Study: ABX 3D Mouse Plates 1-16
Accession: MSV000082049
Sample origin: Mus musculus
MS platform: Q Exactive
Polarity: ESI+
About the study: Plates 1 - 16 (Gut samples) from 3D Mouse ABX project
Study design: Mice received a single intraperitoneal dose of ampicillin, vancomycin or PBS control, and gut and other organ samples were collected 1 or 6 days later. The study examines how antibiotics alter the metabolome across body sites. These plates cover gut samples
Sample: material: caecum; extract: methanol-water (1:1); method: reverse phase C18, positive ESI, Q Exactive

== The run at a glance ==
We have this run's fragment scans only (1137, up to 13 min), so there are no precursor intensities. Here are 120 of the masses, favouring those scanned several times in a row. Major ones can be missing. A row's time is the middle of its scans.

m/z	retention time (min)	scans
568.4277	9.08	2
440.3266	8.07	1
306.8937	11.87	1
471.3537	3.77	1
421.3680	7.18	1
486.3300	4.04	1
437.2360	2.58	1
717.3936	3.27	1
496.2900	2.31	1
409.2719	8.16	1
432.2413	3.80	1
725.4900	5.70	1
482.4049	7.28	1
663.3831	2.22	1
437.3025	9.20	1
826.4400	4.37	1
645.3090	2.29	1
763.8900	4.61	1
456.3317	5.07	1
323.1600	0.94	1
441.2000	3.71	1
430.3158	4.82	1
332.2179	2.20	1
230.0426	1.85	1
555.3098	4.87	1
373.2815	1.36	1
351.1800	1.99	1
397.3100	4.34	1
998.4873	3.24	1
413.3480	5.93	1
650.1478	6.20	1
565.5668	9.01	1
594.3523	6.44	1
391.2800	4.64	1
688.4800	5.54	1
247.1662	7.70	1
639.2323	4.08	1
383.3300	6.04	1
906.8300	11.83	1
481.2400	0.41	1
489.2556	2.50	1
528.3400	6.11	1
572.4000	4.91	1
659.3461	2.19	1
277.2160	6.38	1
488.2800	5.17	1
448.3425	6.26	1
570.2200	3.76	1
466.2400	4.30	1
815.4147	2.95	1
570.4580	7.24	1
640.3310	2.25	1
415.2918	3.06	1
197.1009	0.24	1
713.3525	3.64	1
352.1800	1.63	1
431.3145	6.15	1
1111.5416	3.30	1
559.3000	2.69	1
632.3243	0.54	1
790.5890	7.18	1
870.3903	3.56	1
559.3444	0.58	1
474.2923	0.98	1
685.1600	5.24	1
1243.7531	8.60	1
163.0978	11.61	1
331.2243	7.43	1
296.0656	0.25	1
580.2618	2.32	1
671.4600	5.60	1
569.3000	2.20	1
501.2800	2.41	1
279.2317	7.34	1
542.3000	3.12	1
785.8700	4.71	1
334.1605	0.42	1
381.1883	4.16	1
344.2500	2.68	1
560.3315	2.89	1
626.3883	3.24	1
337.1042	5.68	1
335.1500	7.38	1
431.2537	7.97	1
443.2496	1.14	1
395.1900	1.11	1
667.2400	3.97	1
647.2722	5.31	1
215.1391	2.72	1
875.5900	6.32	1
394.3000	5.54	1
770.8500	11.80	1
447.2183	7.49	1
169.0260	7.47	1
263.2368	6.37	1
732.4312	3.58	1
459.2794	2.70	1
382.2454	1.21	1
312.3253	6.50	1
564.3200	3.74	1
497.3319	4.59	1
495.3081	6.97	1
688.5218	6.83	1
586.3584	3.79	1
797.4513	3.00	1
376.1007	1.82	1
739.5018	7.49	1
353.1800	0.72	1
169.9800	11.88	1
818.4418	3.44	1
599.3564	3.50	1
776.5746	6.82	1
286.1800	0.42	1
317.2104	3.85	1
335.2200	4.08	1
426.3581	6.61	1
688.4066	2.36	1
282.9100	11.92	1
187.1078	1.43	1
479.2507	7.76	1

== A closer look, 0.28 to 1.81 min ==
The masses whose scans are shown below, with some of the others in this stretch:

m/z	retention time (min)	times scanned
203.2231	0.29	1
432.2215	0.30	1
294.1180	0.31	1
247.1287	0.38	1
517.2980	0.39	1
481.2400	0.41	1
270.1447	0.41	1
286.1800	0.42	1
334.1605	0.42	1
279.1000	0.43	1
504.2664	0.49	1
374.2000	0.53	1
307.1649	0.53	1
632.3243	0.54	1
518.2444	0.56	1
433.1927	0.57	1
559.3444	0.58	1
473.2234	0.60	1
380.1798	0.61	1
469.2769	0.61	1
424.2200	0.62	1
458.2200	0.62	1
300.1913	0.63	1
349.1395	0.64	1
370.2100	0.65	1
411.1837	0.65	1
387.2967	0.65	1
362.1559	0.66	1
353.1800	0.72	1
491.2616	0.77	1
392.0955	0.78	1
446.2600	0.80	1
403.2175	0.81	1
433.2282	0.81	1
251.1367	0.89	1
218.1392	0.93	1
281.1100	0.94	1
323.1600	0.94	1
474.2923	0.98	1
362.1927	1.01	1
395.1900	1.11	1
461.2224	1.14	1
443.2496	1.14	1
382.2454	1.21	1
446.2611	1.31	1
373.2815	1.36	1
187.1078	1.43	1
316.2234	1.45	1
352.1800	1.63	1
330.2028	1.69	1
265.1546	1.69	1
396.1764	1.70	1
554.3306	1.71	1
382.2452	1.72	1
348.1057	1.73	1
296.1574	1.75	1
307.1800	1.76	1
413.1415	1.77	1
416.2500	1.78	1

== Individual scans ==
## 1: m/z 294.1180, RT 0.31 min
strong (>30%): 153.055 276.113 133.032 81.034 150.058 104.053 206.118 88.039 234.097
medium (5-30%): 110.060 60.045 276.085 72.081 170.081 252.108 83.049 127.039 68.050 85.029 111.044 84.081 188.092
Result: Tentative composition C11H20NO8+.
Peak assignments:
- 60.045 C2H6NO+
- 68.050 C4H6N+
- 72.081 C4H10N+
- 81.034 C5H5O+
- 83.049 C5H7O+
- 84.081 C5H10N+
- 85.029 C4H5O2+
- 88.039 C3H6NO2+
- 110.060 C6H8NO+
- 111.044 C6H7O2+
- 127.039 C6H7O3+
- 153.055 C8H9O3+
- 170.081 C8H12NO3+
- 188.092 C8H14NO4+
- 234.097 C9H16NO6+ (loss of C2H4O2)
- 252.108 C9H18NO7+ (loss of C2H2O)
- 276.085 C11H16O8+•

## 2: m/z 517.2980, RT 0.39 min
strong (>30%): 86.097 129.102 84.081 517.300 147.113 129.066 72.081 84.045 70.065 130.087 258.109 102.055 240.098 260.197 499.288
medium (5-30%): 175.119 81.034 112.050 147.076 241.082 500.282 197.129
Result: Tentative composition C22H41N6O8+.
Peak assignments:
- 70.065 C4H8N+
- 72.081 C4H10N+
- 81.034 C5H5O+
- 84.045 C4H6NO+
- 84.081 C5H10N+
- 86.097 C5H12N+
- 102.055 C4H8NO2+
- 112.050 C4H6N3O+
- 129.066 C5H9N2O2+
- 130.087 C6H12NO2+
- 147.076 C5H11N2O3+
- 147.113 C6H15N2O2+
- 175.119 C6H15N4O2+
- 197.129 C10H17N2O2+
- 240.098 C10H14N3O4+
- 241.082 C10H13N2O5+
- 258.109 C10H16N3O5+
- 260.197 C12H26N3O3+
- 499.288 C22H39N6O7+ (loss of H2O)
- 517.300 precursor

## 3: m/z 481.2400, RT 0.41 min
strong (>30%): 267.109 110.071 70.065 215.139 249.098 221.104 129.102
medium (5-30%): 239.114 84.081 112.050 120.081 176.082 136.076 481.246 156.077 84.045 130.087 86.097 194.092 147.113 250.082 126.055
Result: Likely formula C21H32N6O7 ([M+H]+, ion C21H33N6O7+).
Possible structures for C21H32N6O7 [M+H]+ (probability):
- CC(C)C(NC(=O)C1CCCN1C(=O)C(Cc1cnc[nH]1)NC(=O)C(N)CCC(=O)O)C(=O)O (in silico) 21%
- other 79%
Peak assignments:
- 70.065 C4H8N+
- 84.045 C4H6NO+
- 84.081 C5H10N+
- 86.097 C5H12N+
- 110.071 C5H8N3+
- 112.050 C4H6N3O+
- 120.081 C8H10N+
- 126.055 C6H8NO2+
- 130.087 C6H12NO2+
- 136.076 C8H10NO+
- 147.113 C6H15N2O2+
- 156.077 C6H10N3O2+
- 176.082 C9H10N3O+
- 194.092 C9H12N3O2+
- 215.139 C10H19N2O3+
- 221.104 C10H13N4O2+
- 239.114 C10H15N4O3+
- 250.082 C11H12N3O4+
- 267.109 C11H15N4O4+
- 481.246 precursor

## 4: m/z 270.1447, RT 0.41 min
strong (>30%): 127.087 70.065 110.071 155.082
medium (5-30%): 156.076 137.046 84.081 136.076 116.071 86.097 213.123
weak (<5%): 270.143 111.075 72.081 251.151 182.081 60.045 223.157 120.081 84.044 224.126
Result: Likely Gly-Pro-Pro, NCC(=O)N1CCCC1C(=O)N1CCCC1C(=O)O or a close isomer (C12H19N3O4, [M+H]+). Class: Polypeptides.
Peak assignments:
- 60.045 C2H6NO+
- 70.065 C4H8N+
- 72.081 C4H10N+
- 84.081 C5H10N+
- 86.097 C5H12N+
- 110.071 C5H8N3+
- 116.071 C5H10NO2+
- 127.087 C6H11N2O+
- 136.076 C8H10NO+
- 155.082 C7H11N2O2+
- 156.076 C6H10N3O2+
- 182.081 C9H12NO3+ (loss of C3H8N2O)
- 213.123 C10H17N2O3+ (loss of C2H3NO)
- 270.143 precursor

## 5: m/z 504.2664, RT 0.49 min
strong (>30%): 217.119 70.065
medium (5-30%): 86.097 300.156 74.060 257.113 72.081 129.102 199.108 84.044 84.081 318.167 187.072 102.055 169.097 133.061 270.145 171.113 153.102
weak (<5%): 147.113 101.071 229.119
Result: Likely formula C21H37N5O9 ([M+H]+, ion C21H38N5O9+).
Possible structures for C21H37N5O9 [M+H]+ (probability):
- CC(C)C(N)C(=O)NC(CO)C(=O)NC(C(=O)N1CCCC1C(=O)NC(C(=O)O)C(C)O)C(C)O (in silico) 11%
- other 89%
Peak assignments:
- 70.065 C4H8N+
- 72.081 C4H10N+
- 74.060 C3H8NO+
- 84.044 C4H6NO+
- 84.081 C5H10N+
- 86.097 C5H12N+
- 101.071 C4H9N2O+
- 102.055 C4H8NO2+
- 133.061 C4H9N2O3+
- 147.113 C6H15N2O2+
- 153.102 C8H13N2O+
- 169.097 C8H13N2O2+
- 171.113 C8H15N2O2+
- 187.072 C7H11N2O4+
- 199.108 C9H15N2O3+
- 217.119 C9H17N2O4+
- 229.119 C10H17N2O4+
- 257.113 C11H17N2O5+
- 270.145 C12H20N3O4+
- 300.156 C13H22N3O5+
- 318.167 C13H24N3O6+

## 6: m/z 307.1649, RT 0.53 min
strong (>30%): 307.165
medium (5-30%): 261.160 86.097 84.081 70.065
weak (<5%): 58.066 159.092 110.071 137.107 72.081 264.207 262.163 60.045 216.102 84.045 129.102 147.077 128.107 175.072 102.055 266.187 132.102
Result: Tentative composition C16H23N2O4+.
Peak assignments:
- 58.066 C3H8N+
- 60.045 C2H6NO+
- 70.065 C4H8N+
- 72.081 C4H10N+
- 84.045 C4H6NO+
- 84.081 C5H10N+
- 86.097 C5H12N+
- 102.055 C4H8NO2+
- 128.107 C7H14NO+
- 132.102 C6H14NO2+
- 137.107 C8H13N2+
- 147.077 C5H11N2O3+
- 159.092 C10H11N2+
- 175.072 C6H11N2O4+
- 216.102 C13H14NO2+ (loss of C3H9NO2)
- 261.160 C15H21N2O2+ (loss of CH2O2)
- 307.165 precursor

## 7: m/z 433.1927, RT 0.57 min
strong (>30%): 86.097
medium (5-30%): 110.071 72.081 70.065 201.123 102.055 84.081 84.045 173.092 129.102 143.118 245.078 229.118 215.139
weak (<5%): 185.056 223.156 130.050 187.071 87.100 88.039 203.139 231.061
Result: Likely formula C17H28N4O9 ([M+H]+, ion C17H29N4O9+).
Peak assignments:
- 70.065 C4H8N+
- 72.081 C4H10N+
- 84.045 C4H6NO+
- 84.081 C5H10N+
- 86.097 C5H12N+
- 88.039 C3H6NO2+
- 102.055 C4H8NO2+
- 110.071 C5H8N3+
- 130.050 C5H8NO3+
- 143.118 C7H15N2O+
- 173.092 C7H13N2O3+
- 185.056 C7H9N2O4+
- 187.071 C7H11N2O4+
- 201.123 C9H17N2O3+
- 203.139 C9H19N2O3+
- 215.139 C10H19N2O3+
- 223.156 C11H19N4O+
- 229.118 C10H17N2O4+
- 231.061 C8H11N2O6+
- 245.078 C9H13N2O6+

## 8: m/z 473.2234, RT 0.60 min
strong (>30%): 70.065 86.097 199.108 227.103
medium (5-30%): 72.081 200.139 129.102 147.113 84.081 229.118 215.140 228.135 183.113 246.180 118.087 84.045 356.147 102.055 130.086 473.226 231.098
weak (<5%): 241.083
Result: Likely formula C20H32N4O9 ([M+H]+, ion C20H33N4O9+).
Possible structures for C20H32N4O9 [M+H]+ (probability):
- CC(C)C(NC(=O)C(CCC(=O)O)NC(=O)C(CCC(=O)O)NC(=O)C1CCCN1)C(=O)O (in silico) 12%
- other 88%
Peak assignments:
- 70.065 C4H8N+
- 72.081 C4H10N+
- 84.045 C4H6NO+
- 84.081 C5H10N+
- 86.097 C5H12N+
- 102.055 C4H8NO2+
- 118.087 C5H12NO2+
- 130.086 C6H12NO2+
- 147.113 C6H15N2O2+
- 183.113 C9H15N2O2+
- 199.108 C9H15N2O3+
- 200.139 C9H18N3O2+
- 215.140 C10H19N2O3+
- 227.103 C10H15N2O4+
- 228.135 C10H18N3O3+
- 229.118 C10H17N2O4+
- 231.098 C9H15N2O5+
- 241.083 C10H13N2O5+
- 246.180 C11H24N3O3+
- 356.147 C15H22N3O7+
- 473.226 precursor

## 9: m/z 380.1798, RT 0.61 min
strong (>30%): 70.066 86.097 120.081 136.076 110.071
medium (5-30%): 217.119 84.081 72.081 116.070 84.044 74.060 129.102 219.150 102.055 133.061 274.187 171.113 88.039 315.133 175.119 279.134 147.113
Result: Likely formula C18H25N3O6 ([M+H]+, ion C18H26N3O6+).
Possible structures for C18H25N3O6 [M+H]+ (probability):
- Tyr-Pro-Thr, CC(O)C(NC(=O)C1CCCN1C(=O)C(N)Cc1ccc(O)cc1)C(=O)O 49%
- Thr-Pro-Tyr, CC(O)C(N)C(=O)N1CCCC1C(=O)NC(Cc1ccc(O)cc1)C(=O)O 4%
- other 47%
Peak assignments:
- 70.066 C4H8N+
- 72.081 C4H10N+
- 74.060 C3H8NO+
- 84.044 C4H6NO+
- 84.081 C5H10N+
- 86.097 C5H12N+
- 88.039 C3H6NO2+
- 102.055 C4H8NO2+
- 110.071 C5H8N3+
- 116.070 C5H10NO2+
- 120.081 C8H10N+
- 133.061 C4H9N2O3+
- 136.076 C8H10NO+
- 147.113 C6H15N2O2+
- 171.113 C8H15N2O2+
- 217.119 C9H17N2O4+
- 219.150 C13H19N2O+
- 279.134 C14H19N2O4+
- 315.133 C17H19N2O4+

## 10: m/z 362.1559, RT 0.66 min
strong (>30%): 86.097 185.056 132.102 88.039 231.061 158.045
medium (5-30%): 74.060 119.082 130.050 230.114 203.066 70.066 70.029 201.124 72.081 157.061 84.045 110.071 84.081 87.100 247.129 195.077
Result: Likely formula C14H23N3O8 ([M+H]+, ion C14H24N3O8+).
Possible structures for C14H23N3O8 [M+H]+ (probability):
- Asp-Asp-Ile, CCC(C)C(NC(=O)C(CC(=O)O)NC(=O)C(N)CC(=O)O)C(=O)O 12%
- Asp-Asp-Leu, CC(C)CC(NC(=O)C(CC(=O)O)NC(=O)C(N)CC(=O)O)C(=O)O 11%
- other 77%
Peak assignments:
- 70.029 C3H4NO+
- 70.066 C4H8N+
- 72.081 C4H10N+
- 74.060 C3H8NO+
- 84.045 C4H6NO+
- 84.081 C5H10N+
- 86.097 C5H12N+
- 88.039 C3H6NO2+
- 110.071 C5H8N3+
- 119.082 C4H11N2O2+
- 130.050 C5H8NO3+
- 132.102 C6H14NO2+
- 157.061 C6H9N2O3+
- 158.045 C6H8NO4+
- 185.056 C7H9N2O4+
- 195.077 C9H11N2O3+
- 201.124 C9H17N2O3+
- 203.066 C7H11N2O5+
- 230.114 C9H16N3O4+
- 231.061 C8H11N2O6+
- 247.129 C10H19N2O5+

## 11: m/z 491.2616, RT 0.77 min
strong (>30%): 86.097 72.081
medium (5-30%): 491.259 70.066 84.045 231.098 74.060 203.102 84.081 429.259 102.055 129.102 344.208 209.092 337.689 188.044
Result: Tentative composition C23H35N6O6+. This ion alone may not settle the call.
Peak assignments:
- 70.066 C4H8N+
- 72.081 C4H10N+
- 74.060 C3H8NO+
- 84.045 C4H6NO+
- 84.081 C5H10N+
- 86.097 C5H12N+
- 102.055 C4H8NO2+
- 209.092 C10H13N2O3+
- 491.259 precursor

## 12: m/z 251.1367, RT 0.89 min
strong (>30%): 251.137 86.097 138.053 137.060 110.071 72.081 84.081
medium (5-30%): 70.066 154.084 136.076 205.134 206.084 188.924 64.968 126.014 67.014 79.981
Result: The ion is C11H20N2NaO3+. Class: Carboxylic acids and derivatives.
Peak assignments:
- 70.066 C4H8N+
- 72.081 C4H10N+
- 84.081 C5H10N+
- 86.097 C5H12N+
- 136.076 C8H10NO+
- 137.060 C8H9O2+
- 138.053 C5H9NNaO2+
- 154.084 C6H13NNaO2+ (loss of C5H7NO)
- 251.137 precursor

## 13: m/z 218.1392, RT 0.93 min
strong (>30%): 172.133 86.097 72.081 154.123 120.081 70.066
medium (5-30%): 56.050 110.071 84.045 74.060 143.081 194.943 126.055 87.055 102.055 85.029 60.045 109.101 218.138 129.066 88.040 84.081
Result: The ion is C10H20NO4+. Class: Carboxylic acids and derivatives.
Peak assignments:
- 56.050 C3H6N+
- 60.045 C2H6NO+
- 70.066 C4H8N+
- 72.081 C4H10N+
- 74.060 C3H8NO+
- 84.045 C4H6NO+
- 84.081 C5H10N+
- 85.029 C4H5O2+
- 86.097 C5H12N+
- 88.040 C3H6NO2+
- 102.055 C4H8NO2+
- 109.101 C8H13+
- 120.081 C8H10N+
- 154.123 C9H16NO+ (loss of CH2O2 + H2O)
- 172.133 C9H18NO2+ (loss of CH2O2)
- 218.138 precursor

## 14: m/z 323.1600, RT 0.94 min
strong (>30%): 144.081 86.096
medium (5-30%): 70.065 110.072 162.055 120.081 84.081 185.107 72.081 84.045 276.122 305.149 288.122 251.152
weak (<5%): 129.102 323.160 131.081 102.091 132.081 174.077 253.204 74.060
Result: Likely formula C16H22N2O5 ([M+H]+, ion C16H23N2O5+).
Peak assignments:
- 70.065 C4H8N+
- 72.081 C4H10N+
- 84.045 C4H6NO+
- 84.081 C5H10N+
- 86.096 C5H12N+
- 120.081 C8H10N+
- 144.081 C10H10N+
- 162.055 C9H8NO2+
- 185.107 C12H13N2+
- 288.122 C16H18NO4+ (loss of H2O + NH3)
- 305.149 C16H21N2O4+ (loss of H2O)
- 323.160 precursor

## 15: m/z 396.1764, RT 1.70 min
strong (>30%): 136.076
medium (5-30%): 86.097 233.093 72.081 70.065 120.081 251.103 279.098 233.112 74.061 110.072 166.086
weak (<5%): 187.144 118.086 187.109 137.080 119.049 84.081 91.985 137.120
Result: Tentatively Tyr-Asp-Val, CC(C)C(NC(=O)C(CC(=O)O)NC(=O)C(N)Cc1ccc(O)cc1)C(=O)O or a related isomer (C18H25N3O7, [M+H]+).
Peak assignments:
- 70.065 C4H8N+
- 72.081 C4H10N+
- 74.061 C3H8NO+
- 86.097 C5H12N+
- 110.072 C5H8N3+
- 118.086 C5H12NO2+
- 120.081 C8H10N+
- 136.076 C8H10NO+
- 166.086 C9H12NO2+
- 187.109 C8H15N2O3+
- 187.144 C9H19N2O2+
- 233.093 C12H13N2O3+
- 233.112 C9H17N2O5+
- 251.103 C12H15N2O4+
- 279.098 C13H15N2O5+

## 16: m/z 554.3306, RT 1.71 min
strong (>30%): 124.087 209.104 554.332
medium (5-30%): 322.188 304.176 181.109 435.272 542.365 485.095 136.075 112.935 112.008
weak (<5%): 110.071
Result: Likely formula C25H43N7O7 ([M+H]+, ion C25H44N7O7+).
Peak assignments:
- 110.071 C5H8N3+
- 124.087 C6H10N3+
- 136.075 C8H10NO+
- 181.109 C8H13N4O+
- 209.104 C9H13N4O2+
- 435.272 C21H35N6O4+
- 554.332 precursor

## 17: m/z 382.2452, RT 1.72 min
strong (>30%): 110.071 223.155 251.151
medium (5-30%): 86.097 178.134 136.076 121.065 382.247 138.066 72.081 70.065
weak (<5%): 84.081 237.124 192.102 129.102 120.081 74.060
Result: Tentatively CCC(C)C(NC(=O)C(Cc1cnc[nH]1)NC(=O)C(N)CC(C)C)C(=O)O or a related isomer (C18H31N5O4, [M+H]+).
Peak assignments:
- 70.065 C4H8N+
- 72.081 C4H10N+
- 84.081 C5H10N+
- 86.097 C5H12N+
- 110.071 C5H8N3+
- 120.081 C8H10N+
- 121.065 C8H9O+
- 136.076 C8H10NO+
- 138.066 C6H8N3O+
- 178.134 C10H16N3+
- 192.102 C11H14NO2+
- 223.155 C11H19N4O+
- 237.124 C12H17N2O3+
- 251.151 C12H19N4O2+
- 382.247 precursor

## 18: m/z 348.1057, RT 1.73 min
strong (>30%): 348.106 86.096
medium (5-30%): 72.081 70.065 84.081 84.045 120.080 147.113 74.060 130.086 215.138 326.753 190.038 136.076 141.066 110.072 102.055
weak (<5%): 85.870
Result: Small ions: 141.066 C6H9N2O2+, 120.080 C8H10N+, 102.055 C4H8NO2+, 86.096 C5H12N+, 84.081 C5H10N+, 84.045 C4H6NO+, 74.060 C3H8NO+, 72.081 C4H10N+, 70.065 C4H8N+. Commonly read as 120.080 (phenylalanine immonium), 86.096 (leucine or isoleucine immonium), 84.081 (lysine or pipecolate immonium), though other structures fit. No confident formula. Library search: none.

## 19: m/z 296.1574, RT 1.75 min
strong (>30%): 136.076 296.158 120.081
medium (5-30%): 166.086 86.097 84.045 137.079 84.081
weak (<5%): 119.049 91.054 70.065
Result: Likely formula C12H23N3O4 ([M+Na]+, ion C12H23N3NaO4+). This ion alone may not settle the call.
Peak assignments:
- 70.065 C4H8N+
- 84.045 C4H6NO+
- 84.081 C5H10N+
- 86.097 C5H12N+
- 91.054 C7H7+
- 119.049 C8H7O+
- 120.081 C8H10N+
- 136.076 C8H10NO+
- 166.086 C9H12NO2+
- 296.158 precursor

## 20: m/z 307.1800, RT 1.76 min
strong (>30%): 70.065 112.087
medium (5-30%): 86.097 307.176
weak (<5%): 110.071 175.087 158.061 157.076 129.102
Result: Small ions: 112.087 C5H10N3+, 86.097 C5H12N+, 70.065 C4H8N+. Commonly read as 86.097 (leucine or isoleucine immonium), 70.065 (proline immonium), though other structures fit. No confident formula. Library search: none.

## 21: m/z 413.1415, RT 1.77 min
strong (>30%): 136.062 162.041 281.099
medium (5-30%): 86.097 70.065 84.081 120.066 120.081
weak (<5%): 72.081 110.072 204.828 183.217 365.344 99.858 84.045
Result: [M+H]+ of C15H20N6O8, probably N6-Threonylcarbamoyladenosine, CC(O)C(NC(=O)Nc1ncnc2c1ncn2C1OC(CO)C(O)C1O)C(=O)O.
Possible structures for C15H20N6O8 [M+H]+ (probability):
- N6-Threonylcarbamoyladenosine, CC(O)C(NC(=O)Nc1ncnc2c1ncn2C1OC(CO)C(O)C1O)C(=O)O 74%
- other 26%
Peak assignments:
- 70.065 C4H8N+
- 72.081 C4H10N+
- 84.081 C5H10N+
- 86.097 C5H12N+
- 110.072 C5H8N3+
- 120.066 C4H10NO3+ from *NC(C(=O)O)C(C)O
- 120.081 C8H10N+
- 136.062 C5H6N5+ protonated adenine
- 162.041 C6H4N5O+
- 281.099 C10H13N6O4+ from *n1cnc2c(NC(=O)NC(C(=O)O)C(C)O)ncnc21

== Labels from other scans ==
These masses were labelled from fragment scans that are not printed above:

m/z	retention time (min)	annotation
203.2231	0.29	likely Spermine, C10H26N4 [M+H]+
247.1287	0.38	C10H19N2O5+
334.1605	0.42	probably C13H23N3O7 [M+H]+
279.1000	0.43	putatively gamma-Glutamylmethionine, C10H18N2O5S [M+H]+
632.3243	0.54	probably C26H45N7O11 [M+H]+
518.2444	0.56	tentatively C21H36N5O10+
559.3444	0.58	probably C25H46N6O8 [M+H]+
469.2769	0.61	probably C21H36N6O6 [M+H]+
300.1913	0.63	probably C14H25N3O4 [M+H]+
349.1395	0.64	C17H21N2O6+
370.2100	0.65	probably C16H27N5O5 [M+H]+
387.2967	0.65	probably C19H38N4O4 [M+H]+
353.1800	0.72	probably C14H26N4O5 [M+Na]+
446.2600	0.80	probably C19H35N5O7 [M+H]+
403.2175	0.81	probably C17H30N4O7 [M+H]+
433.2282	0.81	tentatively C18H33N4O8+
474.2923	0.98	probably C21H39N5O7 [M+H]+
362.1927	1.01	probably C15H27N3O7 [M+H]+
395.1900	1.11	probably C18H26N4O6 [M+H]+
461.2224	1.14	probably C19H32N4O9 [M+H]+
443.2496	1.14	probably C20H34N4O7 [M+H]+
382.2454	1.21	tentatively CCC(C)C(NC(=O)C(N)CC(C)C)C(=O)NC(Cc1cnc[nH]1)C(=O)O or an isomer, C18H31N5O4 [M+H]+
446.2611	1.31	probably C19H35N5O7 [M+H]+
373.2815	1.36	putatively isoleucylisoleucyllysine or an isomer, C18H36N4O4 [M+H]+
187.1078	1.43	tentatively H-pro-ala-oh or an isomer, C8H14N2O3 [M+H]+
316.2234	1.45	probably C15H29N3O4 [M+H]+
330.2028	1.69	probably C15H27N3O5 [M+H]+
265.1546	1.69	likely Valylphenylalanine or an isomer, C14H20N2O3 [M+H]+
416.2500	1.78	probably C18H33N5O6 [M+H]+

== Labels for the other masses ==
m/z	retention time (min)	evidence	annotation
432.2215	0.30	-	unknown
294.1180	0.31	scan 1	tentatively C11H20NO8+
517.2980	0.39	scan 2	tentatively C22H41N6O8+
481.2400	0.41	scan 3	probably C21H32N6O7 [M+H]+
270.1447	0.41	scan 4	likely Gly-Pro-Pro or an isomer, C12H19N3O4 [M+H]+
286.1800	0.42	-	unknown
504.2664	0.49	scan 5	probably C21H37N5O9 [M+H]+
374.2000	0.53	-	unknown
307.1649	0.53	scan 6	tentatively C16H23N2O4+
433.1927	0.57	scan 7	probably C17H28N4O9 [M+H]+
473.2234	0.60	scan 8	probably C20H32N4O9 [M+H]+
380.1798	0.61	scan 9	probably C18H25N3O6 [M+H]+
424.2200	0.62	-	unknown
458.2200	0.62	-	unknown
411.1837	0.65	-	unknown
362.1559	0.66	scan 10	probably C14H23N3O8 [M+H]+
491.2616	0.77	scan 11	tentatively C23H35N6O6+
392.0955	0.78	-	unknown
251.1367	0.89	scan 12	C11H20N2NaO3+
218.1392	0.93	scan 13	C10H20NO4+
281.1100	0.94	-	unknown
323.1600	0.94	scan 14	probably C16H22N2O5 [M+H]+
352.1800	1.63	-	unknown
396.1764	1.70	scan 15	tentatively Tyr-Asp-Val or an isomer, C18H25N3O7 [M+H]+
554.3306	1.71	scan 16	probably C25H43N7O7 [M+H]+
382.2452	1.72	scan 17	tentatively CCC(C)C(NC(=O)C(Cc1cnc[nH]1)NC(=O)C(N)CC(C)C)C(=O)O or an isomer, C18H31N5O4 [M+H]+
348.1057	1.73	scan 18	unknown
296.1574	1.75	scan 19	probably C12H23N3O4 [M+Na]+
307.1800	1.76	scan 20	unknown
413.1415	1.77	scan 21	likely N6-Threonylcarbamoyladenosine, C15H20N6O8 [M+H]+